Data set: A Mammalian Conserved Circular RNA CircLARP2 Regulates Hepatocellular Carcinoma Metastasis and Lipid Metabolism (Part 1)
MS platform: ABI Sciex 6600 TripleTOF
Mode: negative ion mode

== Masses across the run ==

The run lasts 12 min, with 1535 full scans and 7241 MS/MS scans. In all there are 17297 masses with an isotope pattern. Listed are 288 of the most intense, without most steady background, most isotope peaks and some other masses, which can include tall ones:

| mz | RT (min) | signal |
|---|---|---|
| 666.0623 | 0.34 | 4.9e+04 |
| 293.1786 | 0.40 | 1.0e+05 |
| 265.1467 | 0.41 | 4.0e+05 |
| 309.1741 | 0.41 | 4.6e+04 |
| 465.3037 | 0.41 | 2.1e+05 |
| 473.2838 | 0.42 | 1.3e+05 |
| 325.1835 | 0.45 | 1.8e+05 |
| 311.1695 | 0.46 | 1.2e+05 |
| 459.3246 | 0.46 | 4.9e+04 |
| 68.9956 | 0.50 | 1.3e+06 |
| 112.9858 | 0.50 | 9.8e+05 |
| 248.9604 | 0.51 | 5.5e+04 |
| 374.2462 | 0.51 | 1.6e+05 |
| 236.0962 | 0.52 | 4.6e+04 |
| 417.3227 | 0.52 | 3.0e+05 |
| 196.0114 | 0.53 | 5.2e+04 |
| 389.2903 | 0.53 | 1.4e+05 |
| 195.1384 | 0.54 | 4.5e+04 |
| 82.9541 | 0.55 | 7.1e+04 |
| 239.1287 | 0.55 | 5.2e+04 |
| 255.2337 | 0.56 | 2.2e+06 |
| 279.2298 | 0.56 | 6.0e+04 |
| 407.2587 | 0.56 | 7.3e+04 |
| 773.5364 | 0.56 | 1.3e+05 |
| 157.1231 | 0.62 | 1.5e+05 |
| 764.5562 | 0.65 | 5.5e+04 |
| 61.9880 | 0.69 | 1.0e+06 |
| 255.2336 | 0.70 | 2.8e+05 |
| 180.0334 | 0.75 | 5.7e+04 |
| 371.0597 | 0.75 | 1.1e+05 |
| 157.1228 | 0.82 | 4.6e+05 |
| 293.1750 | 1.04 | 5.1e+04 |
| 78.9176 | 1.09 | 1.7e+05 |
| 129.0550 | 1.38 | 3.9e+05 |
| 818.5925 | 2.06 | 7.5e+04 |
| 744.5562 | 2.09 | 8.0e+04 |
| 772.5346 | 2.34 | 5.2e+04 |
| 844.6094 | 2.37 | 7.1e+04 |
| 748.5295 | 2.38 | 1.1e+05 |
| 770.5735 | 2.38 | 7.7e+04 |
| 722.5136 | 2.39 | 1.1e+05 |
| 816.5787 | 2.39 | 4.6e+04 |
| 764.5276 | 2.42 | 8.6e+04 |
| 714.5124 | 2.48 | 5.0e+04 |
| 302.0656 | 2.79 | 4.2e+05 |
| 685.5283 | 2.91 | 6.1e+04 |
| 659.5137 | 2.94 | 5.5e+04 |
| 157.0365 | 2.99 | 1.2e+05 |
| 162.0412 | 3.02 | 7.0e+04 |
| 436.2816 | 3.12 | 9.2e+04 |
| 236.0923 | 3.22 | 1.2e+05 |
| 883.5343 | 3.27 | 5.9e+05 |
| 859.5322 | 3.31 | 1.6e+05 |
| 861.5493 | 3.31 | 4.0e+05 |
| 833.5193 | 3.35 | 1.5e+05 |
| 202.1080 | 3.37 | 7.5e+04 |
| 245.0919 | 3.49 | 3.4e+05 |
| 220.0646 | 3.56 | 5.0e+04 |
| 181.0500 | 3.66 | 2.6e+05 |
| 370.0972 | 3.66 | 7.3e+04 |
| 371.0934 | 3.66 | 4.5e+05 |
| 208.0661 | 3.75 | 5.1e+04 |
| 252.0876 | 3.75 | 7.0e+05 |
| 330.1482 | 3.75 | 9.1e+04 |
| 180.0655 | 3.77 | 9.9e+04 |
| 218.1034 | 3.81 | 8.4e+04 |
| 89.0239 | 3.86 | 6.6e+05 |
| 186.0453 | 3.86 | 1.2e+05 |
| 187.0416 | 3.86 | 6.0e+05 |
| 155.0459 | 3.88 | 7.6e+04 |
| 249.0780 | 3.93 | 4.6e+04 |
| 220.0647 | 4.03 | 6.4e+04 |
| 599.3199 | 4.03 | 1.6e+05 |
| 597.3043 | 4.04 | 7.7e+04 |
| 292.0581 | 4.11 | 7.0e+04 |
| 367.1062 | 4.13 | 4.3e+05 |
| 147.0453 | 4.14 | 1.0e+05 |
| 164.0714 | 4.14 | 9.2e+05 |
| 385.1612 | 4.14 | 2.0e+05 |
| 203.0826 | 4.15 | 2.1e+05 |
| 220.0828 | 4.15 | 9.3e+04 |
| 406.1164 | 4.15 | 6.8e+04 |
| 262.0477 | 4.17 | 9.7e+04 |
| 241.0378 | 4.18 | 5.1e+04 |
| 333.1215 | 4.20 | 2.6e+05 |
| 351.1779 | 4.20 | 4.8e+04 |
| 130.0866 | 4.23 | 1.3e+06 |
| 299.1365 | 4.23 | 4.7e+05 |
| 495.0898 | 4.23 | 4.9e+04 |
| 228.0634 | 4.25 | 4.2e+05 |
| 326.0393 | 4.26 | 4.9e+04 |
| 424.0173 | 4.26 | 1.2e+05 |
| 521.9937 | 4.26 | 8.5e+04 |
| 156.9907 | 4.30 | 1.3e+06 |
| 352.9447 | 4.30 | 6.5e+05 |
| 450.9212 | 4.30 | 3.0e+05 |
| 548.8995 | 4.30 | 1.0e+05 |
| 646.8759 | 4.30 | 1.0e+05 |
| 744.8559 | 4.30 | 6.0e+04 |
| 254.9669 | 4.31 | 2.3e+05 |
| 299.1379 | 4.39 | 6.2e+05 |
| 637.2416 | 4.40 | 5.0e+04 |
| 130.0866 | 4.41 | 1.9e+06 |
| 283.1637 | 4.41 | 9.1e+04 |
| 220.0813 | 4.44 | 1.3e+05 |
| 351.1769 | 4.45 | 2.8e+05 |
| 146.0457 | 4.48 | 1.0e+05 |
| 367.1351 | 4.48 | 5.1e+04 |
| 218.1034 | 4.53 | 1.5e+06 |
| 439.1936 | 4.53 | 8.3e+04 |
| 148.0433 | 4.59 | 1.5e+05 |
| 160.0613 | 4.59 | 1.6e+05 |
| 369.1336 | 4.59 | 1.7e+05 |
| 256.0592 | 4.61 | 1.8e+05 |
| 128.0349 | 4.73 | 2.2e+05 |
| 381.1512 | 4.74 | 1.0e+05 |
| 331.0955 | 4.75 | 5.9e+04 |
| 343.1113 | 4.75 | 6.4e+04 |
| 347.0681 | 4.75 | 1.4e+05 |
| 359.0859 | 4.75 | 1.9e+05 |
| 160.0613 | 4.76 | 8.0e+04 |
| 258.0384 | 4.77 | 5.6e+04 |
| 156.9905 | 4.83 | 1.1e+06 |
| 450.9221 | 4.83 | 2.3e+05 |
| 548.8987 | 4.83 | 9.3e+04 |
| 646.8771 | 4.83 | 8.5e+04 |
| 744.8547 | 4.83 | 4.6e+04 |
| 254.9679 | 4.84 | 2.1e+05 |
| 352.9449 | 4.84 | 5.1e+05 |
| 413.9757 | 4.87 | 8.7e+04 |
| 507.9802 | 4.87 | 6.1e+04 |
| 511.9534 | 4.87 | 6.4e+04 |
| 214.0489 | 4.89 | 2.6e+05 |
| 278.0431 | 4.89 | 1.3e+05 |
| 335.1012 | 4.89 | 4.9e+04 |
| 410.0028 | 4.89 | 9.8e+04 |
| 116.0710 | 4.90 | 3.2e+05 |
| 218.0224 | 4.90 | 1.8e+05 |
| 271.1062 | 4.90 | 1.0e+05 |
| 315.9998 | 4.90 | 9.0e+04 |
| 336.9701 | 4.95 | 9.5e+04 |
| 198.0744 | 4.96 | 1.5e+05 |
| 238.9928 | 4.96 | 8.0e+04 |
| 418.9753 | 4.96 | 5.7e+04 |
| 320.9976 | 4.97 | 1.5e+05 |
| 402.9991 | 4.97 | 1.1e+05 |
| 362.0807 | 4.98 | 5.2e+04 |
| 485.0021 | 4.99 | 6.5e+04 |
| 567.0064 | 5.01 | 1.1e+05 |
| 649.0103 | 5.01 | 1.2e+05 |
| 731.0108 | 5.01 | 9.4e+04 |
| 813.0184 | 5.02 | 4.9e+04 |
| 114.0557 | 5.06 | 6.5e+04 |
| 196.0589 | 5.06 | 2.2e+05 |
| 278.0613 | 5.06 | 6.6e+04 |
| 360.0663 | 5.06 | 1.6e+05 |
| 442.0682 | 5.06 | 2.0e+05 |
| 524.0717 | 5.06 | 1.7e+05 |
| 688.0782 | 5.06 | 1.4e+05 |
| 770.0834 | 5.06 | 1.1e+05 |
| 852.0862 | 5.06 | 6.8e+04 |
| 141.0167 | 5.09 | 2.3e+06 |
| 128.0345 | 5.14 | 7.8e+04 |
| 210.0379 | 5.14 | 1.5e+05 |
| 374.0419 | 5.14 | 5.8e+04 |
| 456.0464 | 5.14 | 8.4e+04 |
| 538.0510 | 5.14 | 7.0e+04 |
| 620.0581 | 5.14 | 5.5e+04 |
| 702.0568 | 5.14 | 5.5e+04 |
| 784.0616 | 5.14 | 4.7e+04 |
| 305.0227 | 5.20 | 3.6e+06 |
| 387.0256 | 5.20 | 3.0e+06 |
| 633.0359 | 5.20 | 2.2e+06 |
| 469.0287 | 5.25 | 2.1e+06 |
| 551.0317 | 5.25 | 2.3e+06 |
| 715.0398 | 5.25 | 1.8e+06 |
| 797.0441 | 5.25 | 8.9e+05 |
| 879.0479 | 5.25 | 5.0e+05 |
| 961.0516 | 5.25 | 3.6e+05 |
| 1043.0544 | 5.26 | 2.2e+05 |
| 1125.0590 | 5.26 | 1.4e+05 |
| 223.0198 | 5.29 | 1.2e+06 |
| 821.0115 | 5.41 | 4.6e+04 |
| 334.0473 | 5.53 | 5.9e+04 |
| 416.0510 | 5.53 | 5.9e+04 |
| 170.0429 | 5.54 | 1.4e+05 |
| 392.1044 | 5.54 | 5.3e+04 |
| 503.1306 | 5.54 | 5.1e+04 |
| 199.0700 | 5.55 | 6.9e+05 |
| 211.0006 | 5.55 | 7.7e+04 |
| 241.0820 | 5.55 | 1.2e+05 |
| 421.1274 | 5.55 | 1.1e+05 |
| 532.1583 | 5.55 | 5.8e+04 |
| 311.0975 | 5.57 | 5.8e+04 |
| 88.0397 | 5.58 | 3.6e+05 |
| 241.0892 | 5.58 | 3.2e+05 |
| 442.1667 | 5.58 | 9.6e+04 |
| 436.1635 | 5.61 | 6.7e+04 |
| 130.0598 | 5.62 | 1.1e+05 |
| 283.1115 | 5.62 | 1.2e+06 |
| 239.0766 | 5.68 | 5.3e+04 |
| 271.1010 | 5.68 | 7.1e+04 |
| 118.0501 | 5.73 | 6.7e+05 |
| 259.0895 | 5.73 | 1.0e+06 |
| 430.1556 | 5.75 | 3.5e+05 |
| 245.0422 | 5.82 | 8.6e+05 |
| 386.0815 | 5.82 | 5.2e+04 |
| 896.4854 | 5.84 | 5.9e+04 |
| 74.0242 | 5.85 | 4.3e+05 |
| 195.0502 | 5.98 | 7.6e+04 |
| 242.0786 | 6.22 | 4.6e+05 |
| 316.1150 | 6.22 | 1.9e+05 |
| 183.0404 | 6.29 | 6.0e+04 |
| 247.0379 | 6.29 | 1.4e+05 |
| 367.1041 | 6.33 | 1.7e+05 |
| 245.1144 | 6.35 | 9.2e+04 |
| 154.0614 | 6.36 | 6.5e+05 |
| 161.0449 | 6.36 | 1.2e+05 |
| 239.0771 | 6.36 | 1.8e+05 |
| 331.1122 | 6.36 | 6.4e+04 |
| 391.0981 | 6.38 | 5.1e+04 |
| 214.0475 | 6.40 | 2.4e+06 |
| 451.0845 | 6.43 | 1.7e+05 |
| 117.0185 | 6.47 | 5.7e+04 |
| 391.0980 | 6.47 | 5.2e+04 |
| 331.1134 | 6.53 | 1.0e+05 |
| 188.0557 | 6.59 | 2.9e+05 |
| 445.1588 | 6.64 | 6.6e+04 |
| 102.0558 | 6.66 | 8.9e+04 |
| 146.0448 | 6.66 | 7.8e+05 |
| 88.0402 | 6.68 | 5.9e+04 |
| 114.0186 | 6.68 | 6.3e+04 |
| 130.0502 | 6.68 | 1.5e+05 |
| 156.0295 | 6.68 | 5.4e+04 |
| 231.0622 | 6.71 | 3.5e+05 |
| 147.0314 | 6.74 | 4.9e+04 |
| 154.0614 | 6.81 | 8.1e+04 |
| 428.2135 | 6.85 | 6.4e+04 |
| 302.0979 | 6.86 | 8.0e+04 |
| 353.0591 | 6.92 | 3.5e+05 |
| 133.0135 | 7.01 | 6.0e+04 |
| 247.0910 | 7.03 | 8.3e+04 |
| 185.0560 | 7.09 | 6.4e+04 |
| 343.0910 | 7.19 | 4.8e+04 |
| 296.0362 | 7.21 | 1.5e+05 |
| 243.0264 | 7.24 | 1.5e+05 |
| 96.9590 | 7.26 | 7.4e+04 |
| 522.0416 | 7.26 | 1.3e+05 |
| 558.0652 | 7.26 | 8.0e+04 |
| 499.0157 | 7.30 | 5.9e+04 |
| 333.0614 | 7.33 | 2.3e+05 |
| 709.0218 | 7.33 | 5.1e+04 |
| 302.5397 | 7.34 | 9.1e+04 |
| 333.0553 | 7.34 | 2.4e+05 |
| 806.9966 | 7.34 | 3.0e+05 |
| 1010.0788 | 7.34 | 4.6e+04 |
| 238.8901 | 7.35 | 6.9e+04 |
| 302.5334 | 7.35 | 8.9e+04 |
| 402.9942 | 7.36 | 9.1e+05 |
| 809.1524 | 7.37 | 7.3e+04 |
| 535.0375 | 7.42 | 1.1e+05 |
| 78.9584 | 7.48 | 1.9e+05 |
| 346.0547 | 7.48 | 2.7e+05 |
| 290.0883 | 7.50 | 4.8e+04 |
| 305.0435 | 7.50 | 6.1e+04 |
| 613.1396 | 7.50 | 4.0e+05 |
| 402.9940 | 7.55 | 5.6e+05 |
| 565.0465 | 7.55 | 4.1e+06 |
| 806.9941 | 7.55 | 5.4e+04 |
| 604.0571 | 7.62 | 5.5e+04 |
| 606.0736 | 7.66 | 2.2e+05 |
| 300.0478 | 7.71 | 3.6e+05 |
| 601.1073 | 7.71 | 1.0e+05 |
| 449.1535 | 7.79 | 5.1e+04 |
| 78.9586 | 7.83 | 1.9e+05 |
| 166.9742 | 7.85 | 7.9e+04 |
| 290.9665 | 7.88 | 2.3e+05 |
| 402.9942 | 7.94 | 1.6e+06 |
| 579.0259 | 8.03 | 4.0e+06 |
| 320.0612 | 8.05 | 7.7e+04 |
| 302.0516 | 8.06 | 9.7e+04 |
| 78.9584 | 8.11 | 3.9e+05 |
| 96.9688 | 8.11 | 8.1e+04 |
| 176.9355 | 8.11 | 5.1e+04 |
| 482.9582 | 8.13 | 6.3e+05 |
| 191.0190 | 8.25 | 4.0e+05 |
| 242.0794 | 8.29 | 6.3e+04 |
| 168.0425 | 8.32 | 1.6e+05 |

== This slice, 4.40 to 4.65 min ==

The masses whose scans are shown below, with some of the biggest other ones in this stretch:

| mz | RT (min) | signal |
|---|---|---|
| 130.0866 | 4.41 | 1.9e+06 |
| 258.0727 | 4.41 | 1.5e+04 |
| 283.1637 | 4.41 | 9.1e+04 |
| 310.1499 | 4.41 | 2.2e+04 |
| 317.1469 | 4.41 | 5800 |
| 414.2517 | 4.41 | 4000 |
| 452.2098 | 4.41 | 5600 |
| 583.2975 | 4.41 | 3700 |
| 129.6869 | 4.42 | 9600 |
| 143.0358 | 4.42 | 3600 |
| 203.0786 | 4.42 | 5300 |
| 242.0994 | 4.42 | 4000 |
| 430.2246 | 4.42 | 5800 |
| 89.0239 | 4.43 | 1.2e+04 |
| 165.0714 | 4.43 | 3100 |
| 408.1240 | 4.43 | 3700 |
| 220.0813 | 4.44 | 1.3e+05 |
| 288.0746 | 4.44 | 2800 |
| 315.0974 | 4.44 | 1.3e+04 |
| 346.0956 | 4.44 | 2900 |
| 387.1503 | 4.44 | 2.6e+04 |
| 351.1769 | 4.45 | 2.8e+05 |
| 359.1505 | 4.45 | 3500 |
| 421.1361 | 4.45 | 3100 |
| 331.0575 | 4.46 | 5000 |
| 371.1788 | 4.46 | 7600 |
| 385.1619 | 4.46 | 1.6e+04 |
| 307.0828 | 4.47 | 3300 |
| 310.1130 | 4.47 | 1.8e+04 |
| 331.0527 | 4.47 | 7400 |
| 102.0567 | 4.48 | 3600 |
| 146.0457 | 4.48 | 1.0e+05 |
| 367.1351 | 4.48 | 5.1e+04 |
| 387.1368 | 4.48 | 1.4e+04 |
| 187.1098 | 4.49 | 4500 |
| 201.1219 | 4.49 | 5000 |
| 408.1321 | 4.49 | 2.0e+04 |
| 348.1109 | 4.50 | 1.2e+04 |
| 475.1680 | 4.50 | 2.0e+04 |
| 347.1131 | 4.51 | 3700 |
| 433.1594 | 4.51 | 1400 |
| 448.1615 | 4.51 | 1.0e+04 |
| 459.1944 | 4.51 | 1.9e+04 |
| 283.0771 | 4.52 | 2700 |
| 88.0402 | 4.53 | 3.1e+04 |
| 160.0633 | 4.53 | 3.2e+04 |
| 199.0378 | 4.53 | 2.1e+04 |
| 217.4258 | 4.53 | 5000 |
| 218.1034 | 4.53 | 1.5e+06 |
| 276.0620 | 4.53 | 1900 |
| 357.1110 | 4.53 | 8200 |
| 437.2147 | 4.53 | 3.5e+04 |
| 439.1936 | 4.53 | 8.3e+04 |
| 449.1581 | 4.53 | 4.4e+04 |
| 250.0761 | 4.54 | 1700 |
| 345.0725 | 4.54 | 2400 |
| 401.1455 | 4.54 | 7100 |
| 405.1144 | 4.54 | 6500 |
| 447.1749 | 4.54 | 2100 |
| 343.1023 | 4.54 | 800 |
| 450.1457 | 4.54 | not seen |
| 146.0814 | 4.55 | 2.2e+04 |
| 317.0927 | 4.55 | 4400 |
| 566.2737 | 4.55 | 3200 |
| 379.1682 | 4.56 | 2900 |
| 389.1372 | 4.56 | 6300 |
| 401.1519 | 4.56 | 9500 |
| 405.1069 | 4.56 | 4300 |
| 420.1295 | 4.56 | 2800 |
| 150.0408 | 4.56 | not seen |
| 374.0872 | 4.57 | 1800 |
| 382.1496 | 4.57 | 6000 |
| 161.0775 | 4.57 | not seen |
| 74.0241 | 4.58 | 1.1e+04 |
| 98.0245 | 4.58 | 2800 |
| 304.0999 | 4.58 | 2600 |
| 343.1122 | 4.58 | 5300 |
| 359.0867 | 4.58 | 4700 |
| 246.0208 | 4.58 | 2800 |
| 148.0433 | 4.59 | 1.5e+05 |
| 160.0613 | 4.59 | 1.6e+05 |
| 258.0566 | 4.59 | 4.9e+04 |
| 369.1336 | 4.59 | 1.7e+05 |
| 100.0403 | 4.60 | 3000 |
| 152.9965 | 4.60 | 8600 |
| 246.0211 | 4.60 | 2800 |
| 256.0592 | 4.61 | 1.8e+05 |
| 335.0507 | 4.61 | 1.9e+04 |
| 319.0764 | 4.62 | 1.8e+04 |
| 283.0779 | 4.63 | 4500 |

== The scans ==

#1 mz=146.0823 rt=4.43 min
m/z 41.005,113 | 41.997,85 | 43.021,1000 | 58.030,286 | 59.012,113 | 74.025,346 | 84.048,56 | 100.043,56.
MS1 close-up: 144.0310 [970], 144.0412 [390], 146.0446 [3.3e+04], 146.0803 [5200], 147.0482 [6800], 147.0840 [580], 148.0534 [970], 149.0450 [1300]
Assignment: Tentative composition C6H12NO3-. Some main peaks are unassigned, so the spectrum may be mixed. The spectrum may be mixed.

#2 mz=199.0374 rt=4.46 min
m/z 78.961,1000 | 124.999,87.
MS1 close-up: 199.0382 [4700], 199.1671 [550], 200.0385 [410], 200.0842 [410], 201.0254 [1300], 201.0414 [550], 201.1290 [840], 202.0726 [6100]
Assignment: Composition C5H12O6P-; not identified further. A better scan would help confirm this.

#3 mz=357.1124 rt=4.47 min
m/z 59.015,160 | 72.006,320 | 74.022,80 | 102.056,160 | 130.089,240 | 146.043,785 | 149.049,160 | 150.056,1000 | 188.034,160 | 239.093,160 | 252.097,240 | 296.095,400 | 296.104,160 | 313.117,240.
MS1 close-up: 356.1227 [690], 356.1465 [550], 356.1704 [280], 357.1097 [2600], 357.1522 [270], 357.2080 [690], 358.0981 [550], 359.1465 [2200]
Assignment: Low-mass fragments fit 102.056 C4H8NO2-, 59.015 C2H3O2-.

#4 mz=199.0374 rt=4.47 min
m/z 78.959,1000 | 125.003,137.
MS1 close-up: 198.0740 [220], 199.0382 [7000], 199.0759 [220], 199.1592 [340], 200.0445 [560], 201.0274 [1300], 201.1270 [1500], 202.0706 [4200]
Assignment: Reads as inorganic or metal-containing ion. A better scan would help confirm this.

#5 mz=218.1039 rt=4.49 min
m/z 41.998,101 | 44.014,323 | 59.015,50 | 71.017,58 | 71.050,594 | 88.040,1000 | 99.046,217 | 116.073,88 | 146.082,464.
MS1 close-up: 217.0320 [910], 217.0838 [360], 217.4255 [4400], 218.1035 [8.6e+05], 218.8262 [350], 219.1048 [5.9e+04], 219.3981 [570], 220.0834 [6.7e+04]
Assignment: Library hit: pantothenic acid; C9H17NO5; [M-H]-; C(O)C(C)(C)C(O)C(=O)NCCC(=O)O. Regioisomers cannot be ruled out by MS2.
Peak formulas, by exact mass:
- 41.998: CNO- cyanate
- 44.014: CH2NO-
- 71.050: C4H7O-
- 88.040: C3H6NO2-
- 99.046: C5H7O2-
- 116.073: C5H10NO2-
- 146.082: C6H12NO3- loss of C3H4O2

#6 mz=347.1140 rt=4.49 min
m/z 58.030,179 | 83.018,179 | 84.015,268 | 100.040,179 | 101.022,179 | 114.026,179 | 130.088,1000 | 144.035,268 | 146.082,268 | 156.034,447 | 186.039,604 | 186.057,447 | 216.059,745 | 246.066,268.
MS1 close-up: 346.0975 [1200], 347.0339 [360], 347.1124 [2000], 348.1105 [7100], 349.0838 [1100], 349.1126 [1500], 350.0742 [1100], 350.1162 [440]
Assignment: Precursor loses C8H13NO5 to 144.035. Low-mass fragments fit 146.082 C6H12NO3-, 100.040 C4H6NO2-, 58.030 C2H4NO-.

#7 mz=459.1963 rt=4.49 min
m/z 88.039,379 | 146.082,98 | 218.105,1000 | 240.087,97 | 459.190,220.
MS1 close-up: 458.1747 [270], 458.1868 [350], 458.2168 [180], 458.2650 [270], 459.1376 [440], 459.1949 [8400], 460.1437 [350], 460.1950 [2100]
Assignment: Elutes with scan 5, and the two masses fit one molecule, C9H17NO5, as [M-H]- there and [2M+Na-2H]- here. That would make the ion C18H32N2NaO10-.
Peak formulas, by exact mass:
- 146.082: C6H12NO3-
- 218.105: C9H16NO5-
- 240.087: C11H14NO5-

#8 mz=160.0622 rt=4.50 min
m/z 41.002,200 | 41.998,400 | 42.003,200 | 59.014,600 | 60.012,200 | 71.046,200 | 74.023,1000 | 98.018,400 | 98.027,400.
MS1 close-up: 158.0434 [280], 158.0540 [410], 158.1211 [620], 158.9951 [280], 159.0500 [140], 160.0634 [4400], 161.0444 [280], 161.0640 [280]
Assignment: [M-H]- of C6H11NO4; best candidate, uncertain: N-acetyl-threonine, CC(=O)NC(C(=O)O)C(C)O.
Peak formulas, by exact mass:
- 41.002: C2HO-
- 41.998: CNO-
- 59.014: C2H3O2-
- 74.023: C2H4NO2- loss of C4H6O2
Chance of each structure for C6H11NO4 [M-H]-:
- N-acetyl-threonine, CC(=O)NC(C(=O)O)C(C)O 51%
- not listed 49%

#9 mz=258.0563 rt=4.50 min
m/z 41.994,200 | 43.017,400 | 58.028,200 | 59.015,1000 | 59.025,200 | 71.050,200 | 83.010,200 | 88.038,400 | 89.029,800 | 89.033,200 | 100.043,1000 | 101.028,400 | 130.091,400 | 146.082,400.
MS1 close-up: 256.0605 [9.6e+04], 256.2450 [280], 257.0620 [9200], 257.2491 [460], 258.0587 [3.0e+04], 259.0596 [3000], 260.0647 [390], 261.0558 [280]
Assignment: Tentative composition C8H15ClNO6-. The selected precursor is its M+2 isotope peak.

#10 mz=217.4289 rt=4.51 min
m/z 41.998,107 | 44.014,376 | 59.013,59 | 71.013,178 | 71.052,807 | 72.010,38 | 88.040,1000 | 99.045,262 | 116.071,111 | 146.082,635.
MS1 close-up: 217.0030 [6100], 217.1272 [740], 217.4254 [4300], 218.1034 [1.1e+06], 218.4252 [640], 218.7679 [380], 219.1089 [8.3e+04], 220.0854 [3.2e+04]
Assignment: Not annotated.

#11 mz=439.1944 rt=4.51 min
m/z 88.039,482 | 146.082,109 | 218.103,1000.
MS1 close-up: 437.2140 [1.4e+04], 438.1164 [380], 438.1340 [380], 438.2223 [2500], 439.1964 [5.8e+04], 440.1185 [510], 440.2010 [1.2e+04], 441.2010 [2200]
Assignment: Low-mass fragments fit 146.082 C6H12NO3-.

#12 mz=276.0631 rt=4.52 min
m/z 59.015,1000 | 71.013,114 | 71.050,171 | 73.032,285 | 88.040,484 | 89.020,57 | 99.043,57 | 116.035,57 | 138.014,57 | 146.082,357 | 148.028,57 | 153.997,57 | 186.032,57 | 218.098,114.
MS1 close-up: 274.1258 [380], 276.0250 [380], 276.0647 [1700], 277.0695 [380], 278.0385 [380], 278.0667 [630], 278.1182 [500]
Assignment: Composition C9H16ClNNaO5-; not identified further. This ion alone may not settle the call.
Peak formulas, by exact mass:
- 59.015: C2H3O2-
- 71.013: C3H3O2-
- 71.050: C4H7O-
- 88.040: C3H6NO2-
- 99.043: C3H8NaO2-
- 116.035: C4H6NO3-
- 146.082: C6H12NO3-

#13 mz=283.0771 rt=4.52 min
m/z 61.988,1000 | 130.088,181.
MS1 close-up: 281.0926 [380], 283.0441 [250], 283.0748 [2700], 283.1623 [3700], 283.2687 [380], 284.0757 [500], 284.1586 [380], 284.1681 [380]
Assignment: Tentative formulas, best first: C8H15N2O9-, score 0.22; C12H15N2O4S-, score 0.08. The spectrum may be mixed.

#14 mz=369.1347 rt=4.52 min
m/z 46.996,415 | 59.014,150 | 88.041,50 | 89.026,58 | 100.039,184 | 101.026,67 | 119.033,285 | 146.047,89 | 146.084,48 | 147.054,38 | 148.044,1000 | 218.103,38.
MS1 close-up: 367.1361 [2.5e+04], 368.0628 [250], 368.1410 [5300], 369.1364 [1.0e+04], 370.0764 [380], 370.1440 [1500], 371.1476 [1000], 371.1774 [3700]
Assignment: Low-mass fragments fit 88.041 C3H6NO2-, 59.014 C2H3O2-.

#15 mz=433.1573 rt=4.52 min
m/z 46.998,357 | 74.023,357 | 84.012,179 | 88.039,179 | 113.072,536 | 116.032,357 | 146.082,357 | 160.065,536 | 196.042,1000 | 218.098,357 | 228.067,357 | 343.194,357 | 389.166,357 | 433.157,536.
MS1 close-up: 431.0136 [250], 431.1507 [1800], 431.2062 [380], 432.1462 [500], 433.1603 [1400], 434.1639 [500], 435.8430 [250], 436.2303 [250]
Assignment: Precursor loses CO2 to 389.166. Low-mass fragments fit 146.082 C6H12NO3-, 113.072 C5H9N2O-, 74.023 C2H4NO2-. Often a marker: 74.023 (glycinate); isomers are possible.

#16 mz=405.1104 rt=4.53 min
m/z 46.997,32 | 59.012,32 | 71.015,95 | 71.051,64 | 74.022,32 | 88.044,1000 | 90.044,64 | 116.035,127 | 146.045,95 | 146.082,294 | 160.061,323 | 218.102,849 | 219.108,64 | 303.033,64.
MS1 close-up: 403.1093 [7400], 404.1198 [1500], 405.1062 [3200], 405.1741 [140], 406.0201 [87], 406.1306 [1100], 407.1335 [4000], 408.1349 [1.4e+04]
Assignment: Low-mass fragments fit 146.082 C6H12NO3-, 116.035 C4H6NO3-, 71.051 C4H7O-.

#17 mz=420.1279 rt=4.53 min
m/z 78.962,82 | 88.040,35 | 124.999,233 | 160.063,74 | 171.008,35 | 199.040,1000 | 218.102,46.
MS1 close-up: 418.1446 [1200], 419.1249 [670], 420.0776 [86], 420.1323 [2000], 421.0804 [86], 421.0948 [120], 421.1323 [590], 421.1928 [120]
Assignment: Unassigned.

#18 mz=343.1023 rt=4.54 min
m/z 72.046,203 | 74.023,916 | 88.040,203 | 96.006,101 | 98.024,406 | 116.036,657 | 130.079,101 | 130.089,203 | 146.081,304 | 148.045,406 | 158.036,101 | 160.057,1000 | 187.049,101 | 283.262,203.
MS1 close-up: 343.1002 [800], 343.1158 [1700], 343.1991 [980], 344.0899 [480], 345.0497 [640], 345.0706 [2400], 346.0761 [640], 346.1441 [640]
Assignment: Low-mass fragments fit 88.040 C3H6NO2-, 72.046 C3H6NO-. Tentative formulas, best first: C14H14F3N4O3-, score 0.28. The spectrum may be mixed.

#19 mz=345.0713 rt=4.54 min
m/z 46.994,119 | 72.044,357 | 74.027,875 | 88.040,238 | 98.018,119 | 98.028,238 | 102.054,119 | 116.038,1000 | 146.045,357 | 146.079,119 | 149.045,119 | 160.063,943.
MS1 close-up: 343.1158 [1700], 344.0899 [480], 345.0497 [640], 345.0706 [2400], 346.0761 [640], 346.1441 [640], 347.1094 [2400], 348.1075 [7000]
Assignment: Low-mass fragments fit 88.040 C3H6NO2-, 72.044 C3H6NO-.

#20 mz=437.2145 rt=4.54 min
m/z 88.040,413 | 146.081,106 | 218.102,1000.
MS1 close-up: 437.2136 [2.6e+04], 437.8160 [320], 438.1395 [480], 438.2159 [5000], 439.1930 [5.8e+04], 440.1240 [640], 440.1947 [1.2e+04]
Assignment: Comes out with scan 5, and together they fit one molecule, C9H17NO5, as [M-H]- there and [2M-H]- here. The ion is then C18H33N2O10-.
Peak formulas, by exact mass:
- 88.040: C3H6NO2-
- 218.102: C9H16NO5-

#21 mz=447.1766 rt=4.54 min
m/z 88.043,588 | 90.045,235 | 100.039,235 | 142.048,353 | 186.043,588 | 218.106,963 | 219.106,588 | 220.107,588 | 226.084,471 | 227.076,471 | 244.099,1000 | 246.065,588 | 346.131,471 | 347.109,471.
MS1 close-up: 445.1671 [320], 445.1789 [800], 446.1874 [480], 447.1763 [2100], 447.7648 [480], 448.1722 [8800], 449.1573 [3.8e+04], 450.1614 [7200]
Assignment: Precursor loses C8H13NO5 to 244.099.

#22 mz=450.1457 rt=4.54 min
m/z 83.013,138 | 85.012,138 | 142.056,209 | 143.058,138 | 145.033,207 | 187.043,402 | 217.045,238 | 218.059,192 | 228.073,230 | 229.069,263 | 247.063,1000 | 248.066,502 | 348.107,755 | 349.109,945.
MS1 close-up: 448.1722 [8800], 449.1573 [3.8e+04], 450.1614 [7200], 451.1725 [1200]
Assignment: Not annotated.

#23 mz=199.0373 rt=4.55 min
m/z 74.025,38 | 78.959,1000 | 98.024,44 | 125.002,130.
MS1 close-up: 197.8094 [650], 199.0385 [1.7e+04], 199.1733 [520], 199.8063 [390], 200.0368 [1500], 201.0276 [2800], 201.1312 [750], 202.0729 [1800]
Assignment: Composition C5H12O6P-; not identified further.
Peak formulas, by exact mass:
- 78.959: O3P-
- 125.002: C2H6O4P- loss of C3H6O2

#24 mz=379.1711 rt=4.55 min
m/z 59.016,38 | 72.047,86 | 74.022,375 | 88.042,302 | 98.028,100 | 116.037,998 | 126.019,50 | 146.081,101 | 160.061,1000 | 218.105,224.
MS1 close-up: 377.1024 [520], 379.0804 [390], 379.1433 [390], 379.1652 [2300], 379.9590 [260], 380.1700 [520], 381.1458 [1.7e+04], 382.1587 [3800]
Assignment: Low-mass fragments fit 146.081 C6H12NO3-, 88.042 C3H6NO2-.

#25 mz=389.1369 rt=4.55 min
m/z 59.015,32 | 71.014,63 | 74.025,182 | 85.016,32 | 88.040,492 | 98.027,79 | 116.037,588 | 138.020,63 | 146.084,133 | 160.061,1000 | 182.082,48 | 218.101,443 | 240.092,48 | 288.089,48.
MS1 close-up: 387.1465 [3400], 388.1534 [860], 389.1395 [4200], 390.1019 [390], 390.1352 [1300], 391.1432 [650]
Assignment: Low-mass fragments fit 88.040 C3H6NO2-, 74.025 C2H4NO2-, 71.014 C3H3O2-. Often a marker: 74.025 (glycinate); isomers are possible.

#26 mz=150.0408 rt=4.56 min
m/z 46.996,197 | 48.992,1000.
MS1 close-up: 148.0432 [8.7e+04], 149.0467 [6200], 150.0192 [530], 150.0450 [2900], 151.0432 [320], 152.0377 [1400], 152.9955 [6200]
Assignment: Likely formula C4H9NO5 ([M-H]-, ion C4H8NO5-). Class: Carboxylic acids and derivatives.
Chance of each structure for C4H9NO5 [M-H]-:
- 2-amino-4-(trioxidanyl)butanoic acid, NC(CCOOO)C(=O)O 48%
- not listed 52%

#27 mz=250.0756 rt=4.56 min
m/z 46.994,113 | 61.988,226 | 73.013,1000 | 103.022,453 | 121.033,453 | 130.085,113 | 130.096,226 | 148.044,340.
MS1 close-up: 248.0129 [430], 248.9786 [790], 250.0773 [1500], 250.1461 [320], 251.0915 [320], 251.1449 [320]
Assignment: Precursor loses C5H7NO3 to 121.033. Tentative formulas, best first: C9H16NO5S-, score 0.83. Assuming C9H16NO5S-: assigned product ions: 148.044 C5H10NO2S-, 121.033 C4H9O2S-, 103.022 C4H7OS-, 73.013 C3H5S-.

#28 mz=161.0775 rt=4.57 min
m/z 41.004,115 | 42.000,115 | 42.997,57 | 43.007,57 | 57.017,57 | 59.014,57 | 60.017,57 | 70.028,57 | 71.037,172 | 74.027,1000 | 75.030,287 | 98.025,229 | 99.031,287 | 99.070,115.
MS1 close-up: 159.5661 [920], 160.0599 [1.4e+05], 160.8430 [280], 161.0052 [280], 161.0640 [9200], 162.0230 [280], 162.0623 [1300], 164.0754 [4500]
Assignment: Low-mass fragments fit 41.004 C2HO-.

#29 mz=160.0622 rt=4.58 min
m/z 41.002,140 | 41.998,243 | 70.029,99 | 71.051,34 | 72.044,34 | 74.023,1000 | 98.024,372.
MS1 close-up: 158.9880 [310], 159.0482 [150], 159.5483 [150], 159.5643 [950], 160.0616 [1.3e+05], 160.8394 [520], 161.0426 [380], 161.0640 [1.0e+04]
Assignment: Level 2: C6H11NO4 | [M-H]- | CC(=O)NC(C(=O)O)C(C)O.
Peak formulas, by exact mass:
- 41.002: C2HO-
- 41.998: CNO- cyanate
- 70.029: C3H4NO- loss of C3H6O3
- 71.051: C4H7O- loss of C2H3NO3
- 72.044: C3H6NO- loss of C3H4O3
- 74.023: C2H4NO2- glycinate
- 98.024: C4H4NO2- loss of C2H6O2

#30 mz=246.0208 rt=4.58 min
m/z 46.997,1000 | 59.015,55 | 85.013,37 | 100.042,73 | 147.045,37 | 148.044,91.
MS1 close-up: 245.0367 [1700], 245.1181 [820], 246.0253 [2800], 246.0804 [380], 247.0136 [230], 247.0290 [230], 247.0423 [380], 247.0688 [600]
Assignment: Low-mass fragments fit 100.042 C4H6NO2-, 59.015 C2H3O2-.

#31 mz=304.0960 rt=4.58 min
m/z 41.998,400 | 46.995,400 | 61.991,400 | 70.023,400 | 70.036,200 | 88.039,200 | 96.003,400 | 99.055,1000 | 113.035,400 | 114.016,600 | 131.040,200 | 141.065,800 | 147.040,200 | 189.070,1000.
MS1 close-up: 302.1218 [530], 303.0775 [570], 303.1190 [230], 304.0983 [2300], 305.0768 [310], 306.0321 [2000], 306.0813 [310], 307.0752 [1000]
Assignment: Composition C11H18N3O5S-; not identified further. A better scan would help confirm this.
Peak formulas, by exact mass:
- 41.998: CNO-
- 46.995: CH3S-
- 113.035: C4H5N2O2-
- 147.040: C4H7N2O4-
- 189.070: C7H13N2O2S-

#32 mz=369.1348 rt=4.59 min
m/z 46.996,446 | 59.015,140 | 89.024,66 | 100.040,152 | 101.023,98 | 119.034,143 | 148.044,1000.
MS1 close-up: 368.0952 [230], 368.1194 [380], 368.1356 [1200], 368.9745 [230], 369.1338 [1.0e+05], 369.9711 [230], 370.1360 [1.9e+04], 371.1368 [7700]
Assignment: Low-mass fragments fit 100.040 C4H6NO2-, 89.024 C3H5O3-, 59.015 C2H3O2-.

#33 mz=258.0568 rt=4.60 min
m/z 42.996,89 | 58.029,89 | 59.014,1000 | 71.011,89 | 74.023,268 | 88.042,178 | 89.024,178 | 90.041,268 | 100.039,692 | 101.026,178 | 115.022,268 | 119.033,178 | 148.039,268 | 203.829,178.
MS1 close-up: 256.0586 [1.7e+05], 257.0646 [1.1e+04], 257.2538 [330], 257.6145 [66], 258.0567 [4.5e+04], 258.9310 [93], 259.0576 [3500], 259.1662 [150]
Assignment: Tentative composition C8H15ClNO6-. The selected precursor is its M+2 isotope peak.

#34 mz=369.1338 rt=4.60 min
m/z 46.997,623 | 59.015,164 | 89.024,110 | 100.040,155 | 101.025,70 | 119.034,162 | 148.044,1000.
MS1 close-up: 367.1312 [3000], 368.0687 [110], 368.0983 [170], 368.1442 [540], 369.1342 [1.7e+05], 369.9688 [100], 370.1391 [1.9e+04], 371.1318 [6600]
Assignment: Low-mass fragments fit 100.040 C4H6NO2-, 89.024 C3H5O3-. Tentative formulas, best first: C13H25N2O8S-, score 0.37.

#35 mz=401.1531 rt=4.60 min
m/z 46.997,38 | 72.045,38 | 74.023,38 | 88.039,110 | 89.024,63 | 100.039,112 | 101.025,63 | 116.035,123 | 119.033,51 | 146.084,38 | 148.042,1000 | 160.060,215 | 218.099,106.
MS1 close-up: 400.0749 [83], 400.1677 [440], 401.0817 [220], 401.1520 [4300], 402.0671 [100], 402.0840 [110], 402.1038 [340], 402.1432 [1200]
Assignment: Low-mass fragments fit 116.035 C4H6NO3-, 89.024 C3H5O3-, 88.039 C3H6NO2-.

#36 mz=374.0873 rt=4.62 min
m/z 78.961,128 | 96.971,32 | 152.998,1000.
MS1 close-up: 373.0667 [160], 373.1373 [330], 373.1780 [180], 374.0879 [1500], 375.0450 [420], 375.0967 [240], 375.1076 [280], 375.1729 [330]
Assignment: No annotation.

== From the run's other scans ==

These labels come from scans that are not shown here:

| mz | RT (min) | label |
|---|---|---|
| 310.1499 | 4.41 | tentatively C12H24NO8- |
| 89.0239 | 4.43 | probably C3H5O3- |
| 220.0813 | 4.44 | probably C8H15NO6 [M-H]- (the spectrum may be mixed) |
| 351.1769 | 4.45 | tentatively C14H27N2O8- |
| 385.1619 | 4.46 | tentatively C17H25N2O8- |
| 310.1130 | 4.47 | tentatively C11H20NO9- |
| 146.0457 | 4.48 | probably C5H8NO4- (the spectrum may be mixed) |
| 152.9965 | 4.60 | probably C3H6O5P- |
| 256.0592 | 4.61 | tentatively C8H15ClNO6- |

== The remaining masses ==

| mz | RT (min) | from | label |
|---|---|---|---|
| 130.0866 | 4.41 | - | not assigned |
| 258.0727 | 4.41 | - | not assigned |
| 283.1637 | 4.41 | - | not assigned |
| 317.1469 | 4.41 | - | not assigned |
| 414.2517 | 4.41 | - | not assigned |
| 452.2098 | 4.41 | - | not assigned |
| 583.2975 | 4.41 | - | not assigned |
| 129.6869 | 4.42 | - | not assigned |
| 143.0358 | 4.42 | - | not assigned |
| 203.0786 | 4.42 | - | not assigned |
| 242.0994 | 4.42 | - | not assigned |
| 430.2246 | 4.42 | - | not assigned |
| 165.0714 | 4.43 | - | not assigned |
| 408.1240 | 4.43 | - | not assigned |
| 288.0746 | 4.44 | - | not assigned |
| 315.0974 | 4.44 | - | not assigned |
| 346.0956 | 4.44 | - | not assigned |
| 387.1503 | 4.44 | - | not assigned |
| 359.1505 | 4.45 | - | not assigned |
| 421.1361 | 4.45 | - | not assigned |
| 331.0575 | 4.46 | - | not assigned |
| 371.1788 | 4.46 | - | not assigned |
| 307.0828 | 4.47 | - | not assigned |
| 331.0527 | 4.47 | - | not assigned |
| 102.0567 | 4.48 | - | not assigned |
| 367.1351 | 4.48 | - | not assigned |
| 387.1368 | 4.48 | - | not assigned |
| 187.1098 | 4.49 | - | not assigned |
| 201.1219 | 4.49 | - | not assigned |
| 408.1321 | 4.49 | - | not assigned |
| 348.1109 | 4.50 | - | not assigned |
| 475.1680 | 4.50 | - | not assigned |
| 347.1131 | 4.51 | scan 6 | not assigned |
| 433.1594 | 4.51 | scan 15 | not assigned |
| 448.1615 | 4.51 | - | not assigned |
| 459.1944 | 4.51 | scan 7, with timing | probably [2M+Na-2H]- of the molecule that gives 218.1034 (putatively pantothenic acid) |
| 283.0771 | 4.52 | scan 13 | not assigned |
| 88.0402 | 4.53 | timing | probably an in-source fragment of the molecule that gives 218.1034 (putatively pantothenic acid) |
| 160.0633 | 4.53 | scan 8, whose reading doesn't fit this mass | not assigned |
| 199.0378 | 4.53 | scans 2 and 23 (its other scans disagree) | probably C5H12O6P- |
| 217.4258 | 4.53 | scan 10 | not assigned |
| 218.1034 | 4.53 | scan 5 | putatively pantothenic acid, C9H17NO5 [M-H]- |
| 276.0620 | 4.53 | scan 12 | probably C9H16ClNNaO5- |
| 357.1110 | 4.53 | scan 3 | not assigned |
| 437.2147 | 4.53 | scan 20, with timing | probably [2M-H]- of the molecule that gives 218.1034 (putatively pantothenic acid) |
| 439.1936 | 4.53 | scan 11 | not assigned |
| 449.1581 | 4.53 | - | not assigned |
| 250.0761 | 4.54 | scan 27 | not assigned |
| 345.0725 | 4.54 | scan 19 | not assigned |
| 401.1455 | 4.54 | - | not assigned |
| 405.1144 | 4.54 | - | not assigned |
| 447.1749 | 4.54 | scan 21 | not assigned |
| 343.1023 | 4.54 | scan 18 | not assigned |
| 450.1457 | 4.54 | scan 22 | not assigned |
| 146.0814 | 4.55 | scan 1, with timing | C6H12NO3-, probably an in-source fragment of the molecule that gives 218.1034 (putatively pantothenic acid) |
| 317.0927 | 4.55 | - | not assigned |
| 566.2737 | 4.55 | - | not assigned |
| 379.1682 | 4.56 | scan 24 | not assigned |
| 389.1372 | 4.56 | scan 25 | not assigned |
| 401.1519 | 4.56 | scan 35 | not assigned |
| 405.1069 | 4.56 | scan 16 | not assigned |
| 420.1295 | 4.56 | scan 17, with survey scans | probably an isotope peak of 417.1240 |
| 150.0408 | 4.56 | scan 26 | probably C4H9NO5 [M-H]- (not in the survey scan, so doubtful) |
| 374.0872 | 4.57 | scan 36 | not assigned |
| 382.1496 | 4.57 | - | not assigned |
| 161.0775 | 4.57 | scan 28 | not assigned |
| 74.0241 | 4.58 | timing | probably an in-source fragment of the molecule that gives 160.0613 (putatively CC(=O)NC(C(=O)O)C(C)O) |
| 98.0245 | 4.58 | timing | probably an in-source fragment of the molecule that gives 160.0613 (putatively CC(=O)NC(C(=O)O)C(C)O) |
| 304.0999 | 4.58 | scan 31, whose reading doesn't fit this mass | not assigned |
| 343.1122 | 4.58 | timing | probably [2M+Na-2H]- of the molecule that gives 160.0613 (putatively CC(=O)NC(C(=O)O)C(C)O) |
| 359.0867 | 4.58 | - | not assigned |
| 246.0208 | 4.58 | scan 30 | not assigned |
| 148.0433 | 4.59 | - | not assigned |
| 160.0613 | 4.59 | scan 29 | putatively CC(=O)NC(C(=O)O)C(C)O, C6H11NO4 [M-H]- |
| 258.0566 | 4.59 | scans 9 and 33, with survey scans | probably an isotope peak of 256.0592 |
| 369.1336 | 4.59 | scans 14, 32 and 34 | not assigned |
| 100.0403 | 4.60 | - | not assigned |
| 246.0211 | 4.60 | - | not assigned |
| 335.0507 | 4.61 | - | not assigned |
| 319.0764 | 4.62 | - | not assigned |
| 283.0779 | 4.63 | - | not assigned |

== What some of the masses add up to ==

- At 4.53 min, 5 masses probably come from one molecule, putatively pantothenic acid (C9H17NO5): 218.1034 [M-H]-, 437.2147 [2M-H]-, 459.1944 [2M+Na-2H]-, 88.0402 fragment and 146.0814 fragment.
- At 4.59 min, 4 masses probably come from one molecule, putatively CC(=O)NC(C(=O)O)C(C)O (C6H11NO4): 160.0613 [M-H]-, 343.1122 [2M+Na-2H]-, 74.0241 fragment and 98.0245 fragment.